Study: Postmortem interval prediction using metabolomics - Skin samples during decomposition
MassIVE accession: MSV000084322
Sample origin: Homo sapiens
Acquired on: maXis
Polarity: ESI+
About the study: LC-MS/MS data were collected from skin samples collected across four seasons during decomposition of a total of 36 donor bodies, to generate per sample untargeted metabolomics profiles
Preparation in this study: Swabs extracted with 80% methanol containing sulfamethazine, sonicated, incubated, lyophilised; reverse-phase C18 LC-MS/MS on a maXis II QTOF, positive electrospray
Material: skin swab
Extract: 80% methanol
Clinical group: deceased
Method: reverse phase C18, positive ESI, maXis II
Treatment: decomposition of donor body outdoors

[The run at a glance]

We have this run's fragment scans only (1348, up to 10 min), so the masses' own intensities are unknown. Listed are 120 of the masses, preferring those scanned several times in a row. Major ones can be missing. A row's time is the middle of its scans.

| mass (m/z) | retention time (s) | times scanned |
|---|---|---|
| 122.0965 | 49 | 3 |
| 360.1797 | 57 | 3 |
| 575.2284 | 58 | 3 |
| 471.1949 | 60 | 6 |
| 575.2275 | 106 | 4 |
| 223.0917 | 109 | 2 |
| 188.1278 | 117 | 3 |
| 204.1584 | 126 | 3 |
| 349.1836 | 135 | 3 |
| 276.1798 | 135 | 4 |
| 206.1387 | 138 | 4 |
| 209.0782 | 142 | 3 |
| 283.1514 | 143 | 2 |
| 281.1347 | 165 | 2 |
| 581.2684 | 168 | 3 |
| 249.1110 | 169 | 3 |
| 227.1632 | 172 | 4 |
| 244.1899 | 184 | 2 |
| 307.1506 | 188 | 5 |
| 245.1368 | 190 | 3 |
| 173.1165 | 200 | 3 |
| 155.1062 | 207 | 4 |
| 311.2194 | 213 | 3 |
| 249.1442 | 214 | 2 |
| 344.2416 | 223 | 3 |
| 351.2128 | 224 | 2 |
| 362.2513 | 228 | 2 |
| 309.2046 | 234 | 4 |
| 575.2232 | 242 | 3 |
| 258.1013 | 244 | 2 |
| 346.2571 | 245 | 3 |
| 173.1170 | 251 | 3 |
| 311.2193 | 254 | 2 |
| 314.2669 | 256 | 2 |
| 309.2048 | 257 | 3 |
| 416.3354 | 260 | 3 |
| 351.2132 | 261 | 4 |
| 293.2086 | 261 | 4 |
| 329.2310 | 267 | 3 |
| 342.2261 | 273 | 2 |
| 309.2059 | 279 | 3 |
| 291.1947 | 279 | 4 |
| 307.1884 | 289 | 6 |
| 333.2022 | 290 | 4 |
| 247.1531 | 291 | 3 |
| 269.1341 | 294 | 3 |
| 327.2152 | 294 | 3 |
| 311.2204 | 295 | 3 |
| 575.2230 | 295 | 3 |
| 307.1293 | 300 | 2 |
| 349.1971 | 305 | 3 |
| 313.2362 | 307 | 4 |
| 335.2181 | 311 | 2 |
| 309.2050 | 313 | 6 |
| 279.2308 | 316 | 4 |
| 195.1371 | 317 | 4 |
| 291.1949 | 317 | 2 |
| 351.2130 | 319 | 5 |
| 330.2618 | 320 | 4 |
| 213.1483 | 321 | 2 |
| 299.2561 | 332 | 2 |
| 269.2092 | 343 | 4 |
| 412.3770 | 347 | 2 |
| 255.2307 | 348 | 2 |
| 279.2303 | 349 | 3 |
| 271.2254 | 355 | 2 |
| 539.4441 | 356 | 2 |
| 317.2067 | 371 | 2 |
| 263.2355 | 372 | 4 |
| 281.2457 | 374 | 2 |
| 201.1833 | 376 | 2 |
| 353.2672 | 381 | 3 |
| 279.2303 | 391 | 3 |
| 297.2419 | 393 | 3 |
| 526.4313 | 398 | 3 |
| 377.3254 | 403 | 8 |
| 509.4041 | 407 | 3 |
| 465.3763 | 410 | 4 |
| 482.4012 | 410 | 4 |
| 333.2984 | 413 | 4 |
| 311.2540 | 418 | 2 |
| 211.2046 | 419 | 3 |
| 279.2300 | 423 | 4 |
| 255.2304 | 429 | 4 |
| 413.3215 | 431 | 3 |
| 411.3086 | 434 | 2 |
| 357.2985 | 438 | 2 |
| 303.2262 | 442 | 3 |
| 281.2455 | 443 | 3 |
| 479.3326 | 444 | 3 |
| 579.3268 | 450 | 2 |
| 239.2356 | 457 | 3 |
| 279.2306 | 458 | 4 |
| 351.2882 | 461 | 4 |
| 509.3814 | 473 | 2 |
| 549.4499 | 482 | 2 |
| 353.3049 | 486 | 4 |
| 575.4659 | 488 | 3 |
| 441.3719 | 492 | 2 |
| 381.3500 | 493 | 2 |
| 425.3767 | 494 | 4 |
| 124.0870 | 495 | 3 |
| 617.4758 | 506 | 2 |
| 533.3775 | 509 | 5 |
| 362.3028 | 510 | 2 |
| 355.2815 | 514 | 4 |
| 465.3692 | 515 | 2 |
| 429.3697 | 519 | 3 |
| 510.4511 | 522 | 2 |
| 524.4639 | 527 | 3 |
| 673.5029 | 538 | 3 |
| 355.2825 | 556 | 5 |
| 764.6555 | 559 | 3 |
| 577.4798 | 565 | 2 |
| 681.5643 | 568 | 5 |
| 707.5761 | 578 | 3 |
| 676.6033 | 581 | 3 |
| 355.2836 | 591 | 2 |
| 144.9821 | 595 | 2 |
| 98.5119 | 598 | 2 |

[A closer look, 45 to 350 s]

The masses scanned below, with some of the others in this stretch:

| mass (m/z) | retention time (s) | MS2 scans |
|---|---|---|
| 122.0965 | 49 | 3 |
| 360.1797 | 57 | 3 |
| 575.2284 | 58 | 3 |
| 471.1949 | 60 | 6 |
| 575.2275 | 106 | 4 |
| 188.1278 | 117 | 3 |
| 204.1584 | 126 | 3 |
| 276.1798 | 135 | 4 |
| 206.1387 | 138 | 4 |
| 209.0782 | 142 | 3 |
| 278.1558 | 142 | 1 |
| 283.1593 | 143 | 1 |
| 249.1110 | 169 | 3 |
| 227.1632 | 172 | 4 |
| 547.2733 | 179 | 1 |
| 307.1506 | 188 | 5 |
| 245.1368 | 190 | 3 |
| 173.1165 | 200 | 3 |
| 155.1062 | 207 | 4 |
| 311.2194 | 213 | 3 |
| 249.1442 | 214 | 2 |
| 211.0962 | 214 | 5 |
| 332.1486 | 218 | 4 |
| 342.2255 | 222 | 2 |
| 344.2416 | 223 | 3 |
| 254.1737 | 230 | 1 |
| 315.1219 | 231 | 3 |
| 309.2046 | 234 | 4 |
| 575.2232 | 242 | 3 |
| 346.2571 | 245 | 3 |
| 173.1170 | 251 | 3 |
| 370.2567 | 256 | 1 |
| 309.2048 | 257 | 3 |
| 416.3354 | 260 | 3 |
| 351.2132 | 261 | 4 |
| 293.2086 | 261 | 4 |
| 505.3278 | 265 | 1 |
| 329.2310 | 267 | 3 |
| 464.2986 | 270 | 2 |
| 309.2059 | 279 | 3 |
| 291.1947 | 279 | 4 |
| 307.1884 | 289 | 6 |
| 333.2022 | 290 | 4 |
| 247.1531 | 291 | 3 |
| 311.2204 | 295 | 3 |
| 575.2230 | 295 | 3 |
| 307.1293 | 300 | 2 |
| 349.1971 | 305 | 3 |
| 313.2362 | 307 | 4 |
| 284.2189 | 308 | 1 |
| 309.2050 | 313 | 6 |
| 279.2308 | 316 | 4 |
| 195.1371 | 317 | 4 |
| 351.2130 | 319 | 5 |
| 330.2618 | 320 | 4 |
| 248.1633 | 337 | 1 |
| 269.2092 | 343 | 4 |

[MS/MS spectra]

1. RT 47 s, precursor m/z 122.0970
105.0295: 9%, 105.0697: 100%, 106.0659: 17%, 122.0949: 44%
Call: [M+H]+ of C8H11N, probably Phenethylamine, NCCc1ccccc1. This scan alone may not settle the call. Confidence 0.87.
Possible structures for C8H11N [M+H]+ (probability): Phenethylamine, NCCc1ccccc1, p=0.87 | none of these, p=0.13
Peaks: 105.0697 C8H9+ (NH3 lost) | 106.0659 C7H8N+ (CH4 lost) | 122.0949 C8H12N+ (precursor)

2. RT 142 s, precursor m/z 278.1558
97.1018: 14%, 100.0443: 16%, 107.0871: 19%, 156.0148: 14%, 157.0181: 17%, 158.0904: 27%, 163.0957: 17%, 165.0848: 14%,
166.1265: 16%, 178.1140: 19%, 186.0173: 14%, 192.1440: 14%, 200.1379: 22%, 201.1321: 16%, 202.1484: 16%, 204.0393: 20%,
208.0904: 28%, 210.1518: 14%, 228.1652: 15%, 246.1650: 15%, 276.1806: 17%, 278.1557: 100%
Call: By mass alone: 107.0871 C8H11+, 97.1018 C7H13+.

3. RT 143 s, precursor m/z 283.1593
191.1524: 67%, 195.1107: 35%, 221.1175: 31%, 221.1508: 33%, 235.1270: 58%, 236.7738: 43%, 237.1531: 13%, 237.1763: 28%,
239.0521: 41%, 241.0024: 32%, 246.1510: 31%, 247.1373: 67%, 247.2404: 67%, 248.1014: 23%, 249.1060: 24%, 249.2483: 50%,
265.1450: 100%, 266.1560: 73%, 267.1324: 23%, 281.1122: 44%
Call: Mass differences fit 2 H2O to 247.1373, CH2O2 to 237.1531.

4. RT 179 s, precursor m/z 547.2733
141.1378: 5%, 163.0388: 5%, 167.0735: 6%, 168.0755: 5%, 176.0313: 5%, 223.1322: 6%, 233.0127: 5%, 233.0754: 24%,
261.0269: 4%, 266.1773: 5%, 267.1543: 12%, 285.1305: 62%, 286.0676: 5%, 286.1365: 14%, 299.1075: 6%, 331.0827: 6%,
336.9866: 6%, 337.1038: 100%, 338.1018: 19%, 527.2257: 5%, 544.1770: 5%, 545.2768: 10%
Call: Tentative composition C24H44NaO12+. Another ion of the same compound would help confirm this. Much of the strong signal is not assigned to this ion.

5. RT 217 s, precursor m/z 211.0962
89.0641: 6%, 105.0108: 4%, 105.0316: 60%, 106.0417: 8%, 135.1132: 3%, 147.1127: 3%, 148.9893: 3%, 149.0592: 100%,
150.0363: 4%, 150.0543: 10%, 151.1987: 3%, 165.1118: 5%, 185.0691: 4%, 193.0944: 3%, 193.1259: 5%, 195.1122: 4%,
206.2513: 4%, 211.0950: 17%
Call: [M+H]+ of C11H14O4, probably 2-(2-Hydroxyethoxy)ethyl benzoate, O=C(OCCOCCO)c1ccccc1. Confidence 0.76. Class: Benzene and substituted derivatives. This scan alone may not settle the call.
Possible structures for C11H14O4 [M+H]+ (probability): 2-(2-Hydroxyethoxy)ethyl benzoate, O=C(OCCOCCO)c1ccccc1, p=0.76 | none of these, p=0.24
Peaks: 149.0592 C9H9O2+ (piece *CCOC(=O)c1ccccc1) | 211.0950 C11H15O4+ (precursor)

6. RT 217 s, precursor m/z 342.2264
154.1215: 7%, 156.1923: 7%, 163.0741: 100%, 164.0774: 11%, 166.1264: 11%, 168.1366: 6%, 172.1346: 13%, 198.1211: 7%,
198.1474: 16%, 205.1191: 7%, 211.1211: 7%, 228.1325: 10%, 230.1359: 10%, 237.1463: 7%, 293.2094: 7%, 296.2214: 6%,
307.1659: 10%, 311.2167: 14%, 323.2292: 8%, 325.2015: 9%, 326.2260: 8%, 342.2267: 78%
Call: Tentative composition C18H32NO5+. Confidence 0.57.
Peaks: 154.1215 C9H16NO+ (C9H16O4 lost) | 163.0741 C10H11O2+ | 168.1366 C10H18NO+ (C8H14O4 lost) | 172.1346 C9H18NO2+ (C9H14O3 lost) | 198.1474 C11H20NO2+ (C7H12O3 lost) | 237.1463 C14H21O3+ (C4H11NO2 lost) | 296.2214 C17H30NO3+ (CH2O2 lost) | 325.2015 C18H29O5+ (NH3 lost) | 342.2267 C18H32NO5+ (precursor)

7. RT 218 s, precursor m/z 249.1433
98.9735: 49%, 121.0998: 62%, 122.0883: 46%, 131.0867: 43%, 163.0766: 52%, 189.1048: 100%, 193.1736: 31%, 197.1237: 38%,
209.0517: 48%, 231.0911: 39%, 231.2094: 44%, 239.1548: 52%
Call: Tentative composition C13H22NaO3+. Another ion of the same compound would help confirm this.

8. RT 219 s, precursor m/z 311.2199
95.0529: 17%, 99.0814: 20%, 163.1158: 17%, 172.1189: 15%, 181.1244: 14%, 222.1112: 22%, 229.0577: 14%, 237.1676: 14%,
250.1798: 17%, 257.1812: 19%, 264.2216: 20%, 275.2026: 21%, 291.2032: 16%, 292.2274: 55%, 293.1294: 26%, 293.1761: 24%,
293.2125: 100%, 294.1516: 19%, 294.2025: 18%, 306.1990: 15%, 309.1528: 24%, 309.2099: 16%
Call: Tentative composition C18H31O4+. This scan alone may not settle the call.

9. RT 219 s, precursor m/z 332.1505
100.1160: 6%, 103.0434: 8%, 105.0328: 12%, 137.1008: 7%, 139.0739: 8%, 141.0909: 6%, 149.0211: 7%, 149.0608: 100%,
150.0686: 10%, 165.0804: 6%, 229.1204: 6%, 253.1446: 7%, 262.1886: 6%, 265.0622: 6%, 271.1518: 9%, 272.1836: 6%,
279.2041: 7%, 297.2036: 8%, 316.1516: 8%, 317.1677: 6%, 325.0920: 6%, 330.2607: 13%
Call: The ion is C18H22NO5+. This scan alone may not settle the call. Confidence 0.96.
Peaks: 105.0328 C7H5O+ | 139.0739 C8H11O2+ (C10H11NO3 lost) | 141.0909 C8H13O2+ (C10H9NO3 lost) | 149.0608 C9H9O2+ (C9H13NO3 lost) | 229.1204 C15H17O2+ (C3H5NO3 lost)

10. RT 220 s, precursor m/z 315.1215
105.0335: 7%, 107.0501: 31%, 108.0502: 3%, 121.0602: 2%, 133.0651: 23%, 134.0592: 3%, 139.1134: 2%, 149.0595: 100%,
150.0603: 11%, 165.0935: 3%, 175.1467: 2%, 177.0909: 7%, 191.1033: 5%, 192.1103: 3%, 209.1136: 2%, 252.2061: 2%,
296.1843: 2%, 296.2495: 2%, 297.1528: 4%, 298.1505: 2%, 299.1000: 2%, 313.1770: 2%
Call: [M+H]+ of C18H18O5, probably Diethylene glycol dibenzoate, O=C(OCCOCCOC(=O)c1ccccc1)c1ccccc1. Confidence 0.86. Class: Benzene and substituted derivatives.
Possible structures for C18H18O5 [M+H]+ (probability): Diethylene glycol dibenzoate, O=C(OCCOCCOC(=O)c1ccccc1)c1ccccc1, p=0.86 | none of these, p=0.14
Peaks: 105.0335 C7H5O+ benzoyl | 107.0501 C7H7O+ (piece *C(=O)c1ccccc1) | 133.0651 C9H9O+ (C9H10O4 lost) | 149.0595 C9H9O2+ (piece *CCOC(=O)c1ccccc1) | 177.0909 C11H13O2+ (C7H6O3 lost)

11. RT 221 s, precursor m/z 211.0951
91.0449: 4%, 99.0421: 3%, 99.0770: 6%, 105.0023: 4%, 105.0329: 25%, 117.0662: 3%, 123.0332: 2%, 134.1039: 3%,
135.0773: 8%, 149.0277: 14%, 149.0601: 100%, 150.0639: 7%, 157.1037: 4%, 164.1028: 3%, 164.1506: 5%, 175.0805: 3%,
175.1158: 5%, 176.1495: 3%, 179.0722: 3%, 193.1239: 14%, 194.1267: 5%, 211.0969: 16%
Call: [M+H]+ of C11H14O4, probably 2-(2-Hydroxyethoxy)ethyl benzoate, O=C(OCCOCCO)c1ccccc1. Confidence 0.77. Class: Benzene and substituted derivatives. This scan alone may not settle the call.
Possible structures for C11H14O4 [M+H]+ (probability): 2-(2-Hydroxyethoxy)ethyl benzoate, O=C(OCCOCCO)c1ccccc1, p=0.77 | none of these, p=0.23
Peaks: 105.0329 C7H5O+ benzoyl | 149.0601 C9H9O2+ (piece *CCOC(=O)c1ccccc1) | 211.0969 C11H15O4+ (precursor)

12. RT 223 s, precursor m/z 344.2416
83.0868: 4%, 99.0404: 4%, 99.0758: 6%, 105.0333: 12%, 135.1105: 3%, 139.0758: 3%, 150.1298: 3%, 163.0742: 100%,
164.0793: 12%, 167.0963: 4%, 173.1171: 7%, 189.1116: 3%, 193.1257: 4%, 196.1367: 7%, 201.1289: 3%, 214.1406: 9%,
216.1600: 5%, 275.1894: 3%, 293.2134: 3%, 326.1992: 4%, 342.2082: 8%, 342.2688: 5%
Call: Tentative composition C18H34NO5+. This spectrum alone may not be enough to confirm it. Confidence 0.60.
Peaks: 83.0868 C6H11+ | 105.0333 C7H5O+ | 163.0742 C10H11O2+ | 173.1171 C9H17O3+ (C9H17NO2 lost) | 216.1600 C11H22NO3+ (C7H12O2 lost)

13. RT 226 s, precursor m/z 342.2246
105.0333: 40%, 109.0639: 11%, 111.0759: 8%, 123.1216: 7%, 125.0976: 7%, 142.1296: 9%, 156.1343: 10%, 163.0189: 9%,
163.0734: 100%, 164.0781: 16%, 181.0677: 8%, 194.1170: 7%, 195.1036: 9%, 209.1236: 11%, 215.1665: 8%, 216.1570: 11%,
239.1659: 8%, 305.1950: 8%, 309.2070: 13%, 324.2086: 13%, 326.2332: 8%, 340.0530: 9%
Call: By mass alone: 125.0976 C8H13O+.

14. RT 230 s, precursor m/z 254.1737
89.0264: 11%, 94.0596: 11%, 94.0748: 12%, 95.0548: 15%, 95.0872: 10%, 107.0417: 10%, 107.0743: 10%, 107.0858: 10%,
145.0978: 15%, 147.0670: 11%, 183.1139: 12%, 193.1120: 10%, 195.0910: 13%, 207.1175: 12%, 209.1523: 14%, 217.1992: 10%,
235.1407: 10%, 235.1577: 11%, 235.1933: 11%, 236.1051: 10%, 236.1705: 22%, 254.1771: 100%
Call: Mass differences fit CH3NO to 209.1523.

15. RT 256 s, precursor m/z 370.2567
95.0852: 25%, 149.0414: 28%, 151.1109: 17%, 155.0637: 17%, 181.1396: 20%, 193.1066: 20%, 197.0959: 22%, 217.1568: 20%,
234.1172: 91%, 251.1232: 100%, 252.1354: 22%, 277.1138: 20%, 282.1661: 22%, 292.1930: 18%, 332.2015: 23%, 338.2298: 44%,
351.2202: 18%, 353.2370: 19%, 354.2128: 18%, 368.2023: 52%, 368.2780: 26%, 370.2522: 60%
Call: Mass differences fit CH4O to 338.2298.

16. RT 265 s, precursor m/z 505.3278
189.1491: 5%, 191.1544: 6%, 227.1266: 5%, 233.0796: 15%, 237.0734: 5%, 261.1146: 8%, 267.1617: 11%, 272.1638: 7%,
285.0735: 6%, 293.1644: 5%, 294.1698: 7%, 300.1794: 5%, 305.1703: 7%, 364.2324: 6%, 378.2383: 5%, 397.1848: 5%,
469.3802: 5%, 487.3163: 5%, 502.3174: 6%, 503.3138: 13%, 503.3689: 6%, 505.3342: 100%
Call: Mass differences fit H2O to 487.3163. Ranked ion formulas (unconfirmed): C28H45N2O6+, score 0.15.

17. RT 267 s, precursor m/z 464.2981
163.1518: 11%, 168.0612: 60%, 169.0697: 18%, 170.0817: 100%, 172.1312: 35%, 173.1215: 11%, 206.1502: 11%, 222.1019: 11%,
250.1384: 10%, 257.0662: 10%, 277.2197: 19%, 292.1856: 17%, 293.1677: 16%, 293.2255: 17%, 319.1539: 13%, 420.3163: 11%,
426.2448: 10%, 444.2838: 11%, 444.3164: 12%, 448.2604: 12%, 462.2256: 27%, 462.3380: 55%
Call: Not annotated.

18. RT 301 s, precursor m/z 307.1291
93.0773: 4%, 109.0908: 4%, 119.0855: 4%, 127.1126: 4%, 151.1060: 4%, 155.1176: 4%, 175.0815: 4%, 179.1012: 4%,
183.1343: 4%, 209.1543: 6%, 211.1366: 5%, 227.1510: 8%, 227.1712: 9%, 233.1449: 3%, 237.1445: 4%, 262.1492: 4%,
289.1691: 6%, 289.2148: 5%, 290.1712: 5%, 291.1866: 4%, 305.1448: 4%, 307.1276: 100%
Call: Tentative composition C18H20NaO3+. Another ion of the same compound would help confirm this.

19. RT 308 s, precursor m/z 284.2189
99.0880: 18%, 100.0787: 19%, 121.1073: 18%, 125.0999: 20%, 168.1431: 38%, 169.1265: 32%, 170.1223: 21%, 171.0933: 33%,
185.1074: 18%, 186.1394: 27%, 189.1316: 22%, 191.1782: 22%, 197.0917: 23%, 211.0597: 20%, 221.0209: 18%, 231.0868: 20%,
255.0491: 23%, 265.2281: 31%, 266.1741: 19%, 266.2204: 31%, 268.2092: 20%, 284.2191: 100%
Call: Tentative composition C16H30NO3+. This scan alone may not settle the call. Much of the strong signal is not assigned to this ion.

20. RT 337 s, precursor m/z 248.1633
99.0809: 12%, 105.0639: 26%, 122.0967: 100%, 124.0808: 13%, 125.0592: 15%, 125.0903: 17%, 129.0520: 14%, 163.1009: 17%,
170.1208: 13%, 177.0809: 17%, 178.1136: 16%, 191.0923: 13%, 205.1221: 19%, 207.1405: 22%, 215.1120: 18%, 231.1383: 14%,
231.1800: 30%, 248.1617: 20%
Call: Tentative composition C15H22NO2+. This scan alone may not settle the call. Confidence 0.87.
Peaks: 99.0809 C6H11O+ (C9H11NO lost) | 122.0967 C8H12N+ (C7H10O2 lost) | 125.0592 C7H9O2+ (C8H13N lost) | 205.1221 C13H17O2+ (C2H5N lost) | 231.1383 C15H19O2+ (NH3 lost)

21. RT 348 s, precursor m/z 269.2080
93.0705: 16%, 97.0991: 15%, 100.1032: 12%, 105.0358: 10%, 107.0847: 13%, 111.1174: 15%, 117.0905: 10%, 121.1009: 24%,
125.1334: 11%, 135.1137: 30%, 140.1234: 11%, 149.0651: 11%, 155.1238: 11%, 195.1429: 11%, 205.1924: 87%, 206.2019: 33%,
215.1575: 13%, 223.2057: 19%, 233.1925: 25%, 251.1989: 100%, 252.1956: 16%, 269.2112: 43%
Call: Tentative composition C16H29O3+. This scan alone may not settle the call. Confidence 0.89.
Peaks: 93.0705 C7H9+ (C9H20O3 lost) | 107.0847 C8H11+ (C8H18O3 lost) | 111.1174 C8H15+ (C8H14O3 lost) | 117.0905 C6H13O2+ (C10H16O lost) | 121.1009 C9H13+ (C7H16O3 lost) | 125.1334 C9H17+ (C7H12O3 lost) | 223.2057 C15H27O+ (CH2O2 lost) | 233.1925 C16H25O+ (2 H2O lost) | 251.1989 C16H27O2+ (H2O lost) | 269.2112 C16H29O3+ (precursor)

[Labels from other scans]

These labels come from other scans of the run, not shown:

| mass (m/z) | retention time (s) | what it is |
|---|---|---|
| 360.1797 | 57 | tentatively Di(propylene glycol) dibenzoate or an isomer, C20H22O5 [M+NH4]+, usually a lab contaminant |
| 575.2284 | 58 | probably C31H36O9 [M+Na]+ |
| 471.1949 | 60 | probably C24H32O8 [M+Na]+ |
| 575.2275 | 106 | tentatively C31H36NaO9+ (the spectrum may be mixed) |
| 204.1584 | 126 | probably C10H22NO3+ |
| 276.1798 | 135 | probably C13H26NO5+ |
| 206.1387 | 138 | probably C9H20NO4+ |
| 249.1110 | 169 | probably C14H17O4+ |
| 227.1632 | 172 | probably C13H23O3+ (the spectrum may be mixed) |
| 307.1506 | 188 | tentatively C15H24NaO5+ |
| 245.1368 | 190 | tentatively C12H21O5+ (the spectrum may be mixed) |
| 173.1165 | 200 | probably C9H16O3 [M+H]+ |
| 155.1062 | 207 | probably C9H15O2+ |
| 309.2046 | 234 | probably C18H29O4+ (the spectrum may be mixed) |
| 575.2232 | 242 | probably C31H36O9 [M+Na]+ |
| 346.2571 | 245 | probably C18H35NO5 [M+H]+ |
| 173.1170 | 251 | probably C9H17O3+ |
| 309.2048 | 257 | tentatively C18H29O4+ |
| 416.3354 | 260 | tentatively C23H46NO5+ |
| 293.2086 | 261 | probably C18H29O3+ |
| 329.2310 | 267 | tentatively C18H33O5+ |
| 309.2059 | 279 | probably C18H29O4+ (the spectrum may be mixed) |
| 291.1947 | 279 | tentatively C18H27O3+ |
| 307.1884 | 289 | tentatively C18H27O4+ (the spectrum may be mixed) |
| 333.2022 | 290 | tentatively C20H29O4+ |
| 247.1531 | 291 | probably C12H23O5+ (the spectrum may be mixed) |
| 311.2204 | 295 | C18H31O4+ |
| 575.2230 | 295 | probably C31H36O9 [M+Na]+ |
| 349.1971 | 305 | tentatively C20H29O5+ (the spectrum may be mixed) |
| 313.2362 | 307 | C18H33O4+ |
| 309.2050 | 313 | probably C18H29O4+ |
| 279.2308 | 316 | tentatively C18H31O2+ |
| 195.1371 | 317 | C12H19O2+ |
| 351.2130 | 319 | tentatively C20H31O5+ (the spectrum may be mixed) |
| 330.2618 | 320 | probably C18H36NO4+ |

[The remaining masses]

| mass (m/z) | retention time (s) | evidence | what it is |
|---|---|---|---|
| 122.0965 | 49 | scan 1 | likely Phenethylamine, C8H11N [M+H]+ |
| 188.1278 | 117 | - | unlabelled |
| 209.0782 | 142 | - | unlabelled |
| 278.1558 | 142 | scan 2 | unlabelled |
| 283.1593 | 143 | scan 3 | unlabelled |
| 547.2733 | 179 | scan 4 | tentatively C24H44NaO12+ (the spectrum may be mixed) |
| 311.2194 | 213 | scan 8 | tentatively C18H31O4+ |
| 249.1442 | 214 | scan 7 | tentatively C13H22NaO3+ |
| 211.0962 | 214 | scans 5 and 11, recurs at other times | likely 2-(2-Hydroxyethoxy)ethyl benzoate, C11H14O4 [M+H]+, usually a lab contaminant (perhaps background, or a peak's tail) |
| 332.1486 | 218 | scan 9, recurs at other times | probably C18H22NO5+ (perhaps background, or a peak's tail) |
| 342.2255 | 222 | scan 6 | tentatively C18H32NO5+ |
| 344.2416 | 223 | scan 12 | tentatively C18H34NO5+ |
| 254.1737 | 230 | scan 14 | unlabelled |
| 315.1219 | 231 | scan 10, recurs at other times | likely Diethylene glycol dibenzoate, C18H18O5 [M+H]+, usually a lab contaminant (perhaps background, or a peak's tail) |
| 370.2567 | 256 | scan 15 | unlabelled |
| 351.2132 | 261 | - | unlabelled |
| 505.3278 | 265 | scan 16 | unlabelled |
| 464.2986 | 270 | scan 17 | unlabelled |
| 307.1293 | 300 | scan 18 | tentatively C18H20NaO3+ |
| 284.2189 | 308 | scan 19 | tentatively C16H30NO3+ (the spectrum may be mixed) |
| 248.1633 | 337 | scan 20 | tentatively C15H22NO2+ |
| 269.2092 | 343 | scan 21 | tentatively C16H29O3+ |